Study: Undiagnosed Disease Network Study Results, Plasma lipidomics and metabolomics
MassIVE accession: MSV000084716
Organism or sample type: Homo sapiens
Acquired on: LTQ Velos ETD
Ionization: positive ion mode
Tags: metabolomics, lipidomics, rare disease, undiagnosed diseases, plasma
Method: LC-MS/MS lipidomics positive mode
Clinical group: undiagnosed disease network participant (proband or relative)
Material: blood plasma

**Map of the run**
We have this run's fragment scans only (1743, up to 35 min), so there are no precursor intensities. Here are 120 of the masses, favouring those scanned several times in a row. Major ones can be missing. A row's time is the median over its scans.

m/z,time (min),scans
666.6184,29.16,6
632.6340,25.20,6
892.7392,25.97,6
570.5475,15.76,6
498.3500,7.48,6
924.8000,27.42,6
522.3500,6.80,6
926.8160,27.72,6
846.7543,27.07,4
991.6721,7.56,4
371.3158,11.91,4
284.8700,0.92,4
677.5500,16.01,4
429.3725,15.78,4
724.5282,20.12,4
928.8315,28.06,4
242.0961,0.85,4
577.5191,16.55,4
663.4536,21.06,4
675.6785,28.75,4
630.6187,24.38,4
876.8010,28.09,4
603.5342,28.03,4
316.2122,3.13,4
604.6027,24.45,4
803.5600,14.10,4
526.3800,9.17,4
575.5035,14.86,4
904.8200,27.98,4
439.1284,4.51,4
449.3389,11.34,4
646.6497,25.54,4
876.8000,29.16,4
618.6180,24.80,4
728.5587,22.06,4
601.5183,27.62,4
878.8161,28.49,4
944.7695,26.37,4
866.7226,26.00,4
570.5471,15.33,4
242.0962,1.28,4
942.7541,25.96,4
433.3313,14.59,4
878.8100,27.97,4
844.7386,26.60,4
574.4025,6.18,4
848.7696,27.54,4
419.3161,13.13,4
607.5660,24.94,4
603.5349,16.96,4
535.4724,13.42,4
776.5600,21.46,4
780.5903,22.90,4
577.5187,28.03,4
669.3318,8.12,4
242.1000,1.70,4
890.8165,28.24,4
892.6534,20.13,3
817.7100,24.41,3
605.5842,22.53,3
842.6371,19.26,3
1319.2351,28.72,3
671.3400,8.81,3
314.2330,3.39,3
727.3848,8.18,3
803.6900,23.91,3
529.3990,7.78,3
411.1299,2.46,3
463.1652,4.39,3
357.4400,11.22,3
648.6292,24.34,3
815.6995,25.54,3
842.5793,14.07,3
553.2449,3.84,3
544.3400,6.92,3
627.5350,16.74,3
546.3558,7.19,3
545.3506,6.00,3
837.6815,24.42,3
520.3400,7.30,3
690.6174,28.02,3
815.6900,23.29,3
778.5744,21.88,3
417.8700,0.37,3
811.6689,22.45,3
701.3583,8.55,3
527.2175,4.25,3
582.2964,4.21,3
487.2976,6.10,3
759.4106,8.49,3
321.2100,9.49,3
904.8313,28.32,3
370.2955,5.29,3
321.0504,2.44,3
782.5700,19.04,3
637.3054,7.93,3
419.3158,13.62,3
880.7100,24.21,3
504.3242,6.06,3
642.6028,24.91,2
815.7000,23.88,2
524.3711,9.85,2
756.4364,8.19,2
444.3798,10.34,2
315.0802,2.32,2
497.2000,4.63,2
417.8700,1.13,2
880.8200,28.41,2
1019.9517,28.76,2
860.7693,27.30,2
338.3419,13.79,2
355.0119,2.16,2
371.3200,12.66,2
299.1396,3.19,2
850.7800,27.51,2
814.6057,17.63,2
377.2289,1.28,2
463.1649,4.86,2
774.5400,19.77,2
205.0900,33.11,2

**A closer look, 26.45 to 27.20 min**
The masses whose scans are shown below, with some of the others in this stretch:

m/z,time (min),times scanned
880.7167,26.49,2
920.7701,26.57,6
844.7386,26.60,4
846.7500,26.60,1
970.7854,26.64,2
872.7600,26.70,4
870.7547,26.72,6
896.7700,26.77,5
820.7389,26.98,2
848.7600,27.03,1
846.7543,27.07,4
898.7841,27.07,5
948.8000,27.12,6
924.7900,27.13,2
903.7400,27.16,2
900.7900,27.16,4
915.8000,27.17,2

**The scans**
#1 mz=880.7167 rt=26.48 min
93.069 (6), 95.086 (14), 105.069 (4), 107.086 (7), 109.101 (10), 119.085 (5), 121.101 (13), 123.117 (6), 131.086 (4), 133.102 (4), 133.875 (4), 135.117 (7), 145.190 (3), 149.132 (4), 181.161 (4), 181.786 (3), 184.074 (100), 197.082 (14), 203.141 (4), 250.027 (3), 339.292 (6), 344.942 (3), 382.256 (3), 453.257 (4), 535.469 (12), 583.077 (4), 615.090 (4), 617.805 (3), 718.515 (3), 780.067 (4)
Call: Lipid: PC O-44:4 (C52H98NO7P, [M+H]+). Only the total of carbons and double bonds is known.
Peak assignments:
  93.069 C7H9+
  95.086 C7H11+
  107.086 C8H11+
  109.101 C8H13+
  119.085 C9H11+
  121.101 C9H13+
  123.117 C9H15+
  131.086 C10H11+
  133.102 C10H13+
  135.117 C10H15+
  184.074 C5H15NO4P+
  197.082 C10H13O4+

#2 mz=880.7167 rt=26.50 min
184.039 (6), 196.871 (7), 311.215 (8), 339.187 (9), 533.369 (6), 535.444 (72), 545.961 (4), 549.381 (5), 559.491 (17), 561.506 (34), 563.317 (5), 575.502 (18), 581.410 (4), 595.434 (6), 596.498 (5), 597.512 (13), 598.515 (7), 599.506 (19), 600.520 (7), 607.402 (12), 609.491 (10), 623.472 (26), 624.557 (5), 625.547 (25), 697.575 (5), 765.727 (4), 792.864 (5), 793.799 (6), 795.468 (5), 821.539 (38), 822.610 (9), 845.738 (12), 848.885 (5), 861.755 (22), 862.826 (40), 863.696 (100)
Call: Ion formula probably C52H99NO7P+. A better scan would help confirm this.

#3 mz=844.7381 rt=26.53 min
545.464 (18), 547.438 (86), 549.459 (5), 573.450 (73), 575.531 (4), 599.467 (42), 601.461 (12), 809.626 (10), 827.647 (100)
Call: Ion formula probably C53H98NO6+. A better scan would help confirm this.
Peak assignments:
  547.438 C34H59O5+
  573.450 C36H61O5+

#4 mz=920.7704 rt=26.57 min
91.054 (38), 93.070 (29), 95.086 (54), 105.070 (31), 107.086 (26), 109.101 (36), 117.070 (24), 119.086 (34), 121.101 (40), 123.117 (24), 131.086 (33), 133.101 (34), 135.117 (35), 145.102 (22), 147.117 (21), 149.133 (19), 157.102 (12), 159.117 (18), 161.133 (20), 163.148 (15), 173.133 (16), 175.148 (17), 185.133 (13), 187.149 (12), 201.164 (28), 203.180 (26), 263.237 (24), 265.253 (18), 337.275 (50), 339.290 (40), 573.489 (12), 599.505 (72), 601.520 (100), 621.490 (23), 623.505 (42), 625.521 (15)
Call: Lipid: TG 56:8 (C59H98O6, [M+NH4]+). Sum composition; the individual chains are not resolved.
Peak assignments:
  91.054 C7H7+
  93.070 C7H9+
  95.086 C7H11+
  105.070 C8H9+
  107.086 C8H11+
  109.101 C8H13+
  117.070 C9H9+
  119.086 C9H11+
  121.101 C9H13+
  123.117 C9H15+
  131.086 C10H11+
  133.101 C10H13+
  135.117 C10H15+
  145.102 C11H13+
  147.117 C11H15+
  149.133 C11H17+
  157.102 C12H13+
  159.117 C12H15+
  161.133 C12H17+
  163.148 C12H19+
  173.133 C13H17+
  175.148 C13H19+
  185.133 C14H17+
  187.149 C14H19+
  201.164 C15H21+
  203.180 C15H23+
  263.237 C18H31O+
  265.253 C18H33O+
  337.275 C21H37O3+
  339.290 C21H39O3+
  573.489 C37H65O4+
  599.505 C39H67O4+
  601.520 C39H69O4+
  621.490 C41H65O4+
  623.505 C41H67O4+
  625.521 C41H69O4+

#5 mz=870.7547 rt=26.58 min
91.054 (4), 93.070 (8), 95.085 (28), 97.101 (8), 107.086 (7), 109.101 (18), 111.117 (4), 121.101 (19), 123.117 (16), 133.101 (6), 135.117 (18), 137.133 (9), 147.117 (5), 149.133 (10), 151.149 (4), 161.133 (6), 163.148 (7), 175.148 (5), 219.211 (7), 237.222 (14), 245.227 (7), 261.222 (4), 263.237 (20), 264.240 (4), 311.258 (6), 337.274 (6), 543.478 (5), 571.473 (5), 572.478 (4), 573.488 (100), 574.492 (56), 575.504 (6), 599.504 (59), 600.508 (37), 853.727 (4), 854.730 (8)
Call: [M+NH4]+ of TG 52:5, C55H96O6 (rule-based lipid annotation).
Peak assignments:
  93.070 C7H9+
  95.085 C7H11+
  97.101 C7H13+
  107.086 C8H11+
  109.101 C8H13+
  121.101 C9H13+
  123.117 C9H15+
  133.101 C10H13+
  135.117 C10H15+
  137.133 C10H17+
  147.117 C11H15+
  149.133 C11H17+
  161.133 C12H17+
  163.148 C12H19+
  175.148 C13H19+
  219.211 C16H27+
  237.222 C16H29O+
  245.227 C18H29+
  261.222 C18H29O+
  263.237 C18H31O+
  311.258 C19H35O3+
  337.274 C21H37O3+
  543.478 C36H63O3+
  571.473 C37H63O4+
  573.488 C37H65O4+
  575.504 C37H67O4+
  599.504 C39H67O4+

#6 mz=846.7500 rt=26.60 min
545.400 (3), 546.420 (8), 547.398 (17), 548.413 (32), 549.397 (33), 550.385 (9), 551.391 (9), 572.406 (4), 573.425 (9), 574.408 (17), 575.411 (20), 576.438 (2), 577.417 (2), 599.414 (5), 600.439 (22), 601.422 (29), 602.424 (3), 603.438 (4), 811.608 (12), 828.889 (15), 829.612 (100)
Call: Ion formula probably C53H98NO6+. The selected precursor is its M+2 isotope peak.

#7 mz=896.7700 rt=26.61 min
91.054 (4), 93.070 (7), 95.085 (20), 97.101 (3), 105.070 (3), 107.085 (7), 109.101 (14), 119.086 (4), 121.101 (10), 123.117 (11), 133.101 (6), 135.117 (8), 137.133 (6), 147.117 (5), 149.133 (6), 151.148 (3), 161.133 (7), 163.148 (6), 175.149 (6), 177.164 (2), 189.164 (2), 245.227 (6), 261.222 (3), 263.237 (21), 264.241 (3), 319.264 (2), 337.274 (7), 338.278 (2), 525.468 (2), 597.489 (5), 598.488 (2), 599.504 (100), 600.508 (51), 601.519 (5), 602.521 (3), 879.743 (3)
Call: [M+NH4]+ of TG 54:6, C57H98O6 (rule-based lipid annotation).
Peak assignments:
  93.070 C7H9+
  95.085 C7H11+
  107.085 C8H11+
  109.101 C8H13+
  119.086 C9H11+
  121.101 C9H13+
  123.117 C9H15+
  133.101 C10H13+
  135.117 C10H15+
  137.133 C10H17+
  147.117 C11H15+
  149.133 C11H17+
  161.133 C12H17+
  163.148 C12H19+
  175.149 C13H19+
  245.227 C18H29+
  263.237 C18H31O+
  337.274 C21H37O3+
  597.489 C39H65O4+
  599.504 C39H67O4+
  601.519 C39H69O4+

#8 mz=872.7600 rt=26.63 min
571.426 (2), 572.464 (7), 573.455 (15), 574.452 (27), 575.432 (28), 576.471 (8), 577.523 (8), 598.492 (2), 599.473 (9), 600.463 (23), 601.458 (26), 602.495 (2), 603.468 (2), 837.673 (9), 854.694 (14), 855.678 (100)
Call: Ion formula probably C55H100NO6+. The selected precursor is its M+2 isotope peak.

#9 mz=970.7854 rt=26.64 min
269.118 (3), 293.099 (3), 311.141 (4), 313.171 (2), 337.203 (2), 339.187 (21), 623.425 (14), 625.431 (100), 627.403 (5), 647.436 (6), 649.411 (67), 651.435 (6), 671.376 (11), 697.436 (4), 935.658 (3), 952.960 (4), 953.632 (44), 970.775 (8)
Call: Ion formula probably C63H104NO6+. Some main peaks are unassigned, so the spectrum may be mixed.

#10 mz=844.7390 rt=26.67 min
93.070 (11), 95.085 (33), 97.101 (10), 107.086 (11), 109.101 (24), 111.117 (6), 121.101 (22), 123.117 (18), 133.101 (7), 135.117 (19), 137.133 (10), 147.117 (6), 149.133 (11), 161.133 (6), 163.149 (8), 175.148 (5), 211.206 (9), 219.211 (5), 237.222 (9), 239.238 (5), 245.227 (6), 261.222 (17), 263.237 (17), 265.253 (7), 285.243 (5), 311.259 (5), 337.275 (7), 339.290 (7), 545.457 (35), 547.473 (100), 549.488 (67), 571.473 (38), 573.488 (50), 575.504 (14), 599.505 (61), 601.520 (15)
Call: Lipid: TG 50:4 (C53H94O6, [M+NH4]+). Only the total of carbons and double bonds is known.
Peak assignments:
  93.070 C7H9+
  95.085 C7H11+
  97.101 C7H13+
  107.086 C8H11+
  109.101 C8H13+
  111.117 C8H15+
  121.101 C9H13+
  123.117 C9H15+
  133.101 C10H13+
  135.117 C10H15+
  137.133 C10H17+
  147.117 C11H15+
  149.133 C11H17+
  161.133 C12H17+
  163.149 C12H19+
  175.148 C13H19+
  211.206 C14H27O+
  219.211 C16H27+
  237.222 C16H29O+
  239.238 C16H31O+
  245.227 C18H29+
  261.222 C18H29O+
  263.237 C18H31O+
  265.253 C18H33O+
  285.243 C17H33O3+
  311.259 C19H35O3+
  337.275 C21H37O3+
  339.290 C21H39O3+
  545.457 C35H61O4+
  547.473 C35H63O4+
  549.488 C35H65O4+
  571.473 C37H63O4+
  573.488 C37H65O4+
  575.504 C37H67O4+
  599.505 C39H67O4+
  601.520 C39H69O4+

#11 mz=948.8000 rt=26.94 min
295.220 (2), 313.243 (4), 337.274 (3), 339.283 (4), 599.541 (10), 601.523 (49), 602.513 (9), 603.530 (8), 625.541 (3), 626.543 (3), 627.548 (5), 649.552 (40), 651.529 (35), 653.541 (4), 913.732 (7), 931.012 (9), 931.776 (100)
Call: The ion is C61H106NO6+. Likely class: Glycerolipids.
Peak assignments:
  599.541 C40H71O3+
  601.523 C42H67NO+•
  602.513 C38H68NO4+
  627.548 C45H71O+
  931.776 C61H103O6+ (loss of NH3)

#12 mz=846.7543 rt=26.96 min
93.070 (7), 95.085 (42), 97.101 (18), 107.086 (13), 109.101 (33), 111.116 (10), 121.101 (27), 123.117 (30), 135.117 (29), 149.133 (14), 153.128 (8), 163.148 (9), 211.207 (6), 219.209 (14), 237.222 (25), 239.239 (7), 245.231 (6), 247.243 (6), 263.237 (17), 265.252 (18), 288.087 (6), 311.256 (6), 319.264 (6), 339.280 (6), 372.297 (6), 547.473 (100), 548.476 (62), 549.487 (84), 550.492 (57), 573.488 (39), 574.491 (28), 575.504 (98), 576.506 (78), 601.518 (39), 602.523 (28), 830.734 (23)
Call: [M+NH4]+ of TG 50:3, C53H96O6 (rule-based lipid annotation). Only the total of carbons and double bonds is known.
Peak assignments:
  93.070 C7H9+
  95.085 C7H11+
  97.101 C7H13+
  107.086 C8H11+
  109.101 C8H13+
  111.116 C8H15+
  121.101 C9H13+
  123.117 C9H15+
  135.117 C10H15+
  149.133 C11H17+
  153.128 C10H17O+
  163.148 C12H19+
  237.222 C16H29O+
  247.243 C18H31+
  263.237 C18H31O+
  265.252 C18H33O+
  319.264 C21H35O2+
  547.473 C35H63O4+
  549.487 C35H65O4+
  573.488 C37H65O4+
  575.504 C37H67O4+
  601.518 C39H69O4+
  830.734 C53H98O6+•

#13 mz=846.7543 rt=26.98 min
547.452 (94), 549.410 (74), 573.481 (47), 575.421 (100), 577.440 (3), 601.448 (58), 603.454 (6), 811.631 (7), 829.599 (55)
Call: Ion formula probably C53H100NO6+. Some main peaks are unassigned, so the spectrum may be mixed.

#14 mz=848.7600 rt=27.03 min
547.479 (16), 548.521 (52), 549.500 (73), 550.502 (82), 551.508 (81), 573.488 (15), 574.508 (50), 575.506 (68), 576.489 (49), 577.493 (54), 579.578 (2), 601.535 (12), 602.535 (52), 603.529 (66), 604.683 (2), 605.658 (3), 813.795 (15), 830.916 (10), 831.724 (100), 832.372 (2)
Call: Ion formula probably C53H100NO6+. The selected precursor is its M+2 isotope peak.

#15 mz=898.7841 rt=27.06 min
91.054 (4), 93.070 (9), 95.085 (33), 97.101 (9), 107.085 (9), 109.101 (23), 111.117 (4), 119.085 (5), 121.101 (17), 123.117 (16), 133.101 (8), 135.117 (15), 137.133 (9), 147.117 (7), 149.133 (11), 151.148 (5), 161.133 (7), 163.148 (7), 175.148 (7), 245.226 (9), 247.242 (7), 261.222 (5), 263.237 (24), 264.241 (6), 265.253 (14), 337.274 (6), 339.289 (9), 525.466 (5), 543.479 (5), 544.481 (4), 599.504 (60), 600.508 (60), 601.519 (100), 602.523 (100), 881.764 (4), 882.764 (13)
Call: Level 3: TG 54:5 | C57H100O6 | [M+NH4]+. Sum composition; the individual chains are not resolved.
Peak assignments:
  91.054 C7H7+
  93.070 C7H9+
  95.085 C7H11+
  97.101 C7H13+
  107.085 C8H11+
  109.101 C8H13+
  111.117 C8H15+
  119.085 C9H11+
  121.101 C9H13+
  123.117 C9H15+
  133.101 C10H13+
  135.117 C10H15+
  137.133 C10H17+
  147.117 C11H15+
  149.133 C11H17+
  151.148 C11H19+
  161.133 C12H17+
  163.148 C12H19+
  175.148 C13H19+
  245.226 C18H29+
  247.242 C18H31+
  261.222 C18H29O+
  263.237 C18H31O+
  265.253 C18H33O+
  337.274 C21H37O3+
  339.289 C21H39O3+
  525.466 C36H61O2+
  543.479 C36H63O3+
  599.504 C39H67O4+
  601.519 C39H69O4+
  881.764 C57H101O6+ (loss of NH3)
  882.764 C57H102O6+•

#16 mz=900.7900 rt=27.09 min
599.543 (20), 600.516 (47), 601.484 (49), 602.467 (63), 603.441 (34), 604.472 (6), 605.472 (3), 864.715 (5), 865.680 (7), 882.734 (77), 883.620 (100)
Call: Ion formula probably C57H104NO6+. The selected precursor is its M+2 isotope peak.

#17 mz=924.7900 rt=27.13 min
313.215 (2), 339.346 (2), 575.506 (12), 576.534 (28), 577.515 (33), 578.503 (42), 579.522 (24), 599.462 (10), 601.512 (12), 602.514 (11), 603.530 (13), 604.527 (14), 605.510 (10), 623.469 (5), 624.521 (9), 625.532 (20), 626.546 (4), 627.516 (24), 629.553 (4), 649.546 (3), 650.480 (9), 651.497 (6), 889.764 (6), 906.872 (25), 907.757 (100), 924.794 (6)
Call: The ion is C59H104NO6+. The selected precursor is its M+2 isotope peak.

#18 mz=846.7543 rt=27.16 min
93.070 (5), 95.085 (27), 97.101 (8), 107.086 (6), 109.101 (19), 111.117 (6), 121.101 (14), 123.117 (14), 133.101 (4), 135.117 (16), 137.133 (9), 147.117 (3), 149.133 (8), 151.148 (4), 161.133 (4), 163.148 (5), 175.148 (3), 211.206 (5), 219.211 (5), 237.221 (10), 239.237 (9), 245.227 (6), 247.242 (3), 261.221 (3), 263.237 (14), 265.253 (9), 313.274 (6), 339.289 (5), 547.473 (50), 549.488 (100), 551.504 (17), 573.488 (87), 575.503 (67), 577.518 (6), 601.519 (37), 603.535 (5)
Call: [M+NH4]+ of TG 50:3, C53H96O6 (rule-based lipid annotation). Only the total of carbons and double bonds is known.
Peak assignments:
  93.070 C7H9+
  95.085 C7H11+
  97.101 C7H13+
  107.086 C8H11+
  109.101 C8H13+
  111.117 C8H15+
  121.101 C9H13+
  123.117 C9H15+
  133.101 C10H13+
  135.117 C10H15+
  137.133 C10H17+
  149.133 C11H17+
  161.133 C12H17+
  163.148 C12H19+
  211.206 C14H27O+
  219.211 C16H27+
  237.221 C16H29O+
  239.237 C16H31O+
  245.227 C18H29+
  263.237 C18H31O+
  265.253 C18H33O+
  313.274 C19H37O3+
  339.289 C21H39O3+
  547.473 C35H63O4+
  549.488 C35H65O4+
  551.504 C35H67O4+
  573.488 C37H65O4+
  575.503 C37H67O4+
  577.518 C37H69O4+
  601.519 C39H69O4+
  603.535 C39H71O4+

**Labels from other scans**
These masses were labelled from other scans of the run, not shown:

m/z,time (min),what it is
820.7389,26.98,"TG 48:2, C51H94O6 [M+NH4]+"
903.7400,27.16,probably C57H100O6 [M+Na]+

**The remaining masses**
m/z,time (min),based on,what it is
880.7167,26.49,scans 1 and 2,"PC O-44:4, C52H98NO7P [M+H]+"
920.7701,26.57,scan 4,"TG 56:8, C59H98O6 [M+NH4]+"
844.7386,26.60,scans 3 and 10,"TG 50:4, C53H94O6 [M+NH4]+"
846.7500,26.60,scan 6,perhaps an isotope peak of C53H98NO6+
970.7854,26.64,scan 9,tentatively C63H104NO6+ (the spectrum may be mixed)
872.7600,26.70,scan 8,perhaps an isotope peak of C55H100NO6+
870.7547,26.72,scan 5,"TG 52:5, C55H96O6 [M+NH4]+"
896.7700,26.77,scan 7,"TG 54:6, C57H98O6 [M+NH4]+"
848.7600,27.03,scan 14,perhaps an isotope peak of C53H100NO6+
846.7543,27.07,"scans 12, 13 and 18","TG 50:3, C53H96O6 [M+NH4]+"
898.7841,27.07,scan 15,"TG 54:5, C57H100O6 [M+NH4]+"
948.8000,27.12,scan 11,C61H106NO6+
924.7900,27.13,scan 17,perhaps an isotope peak of C59H104NO6+
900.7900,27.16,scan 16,perhaps an isotope peak of C57H104NO6+
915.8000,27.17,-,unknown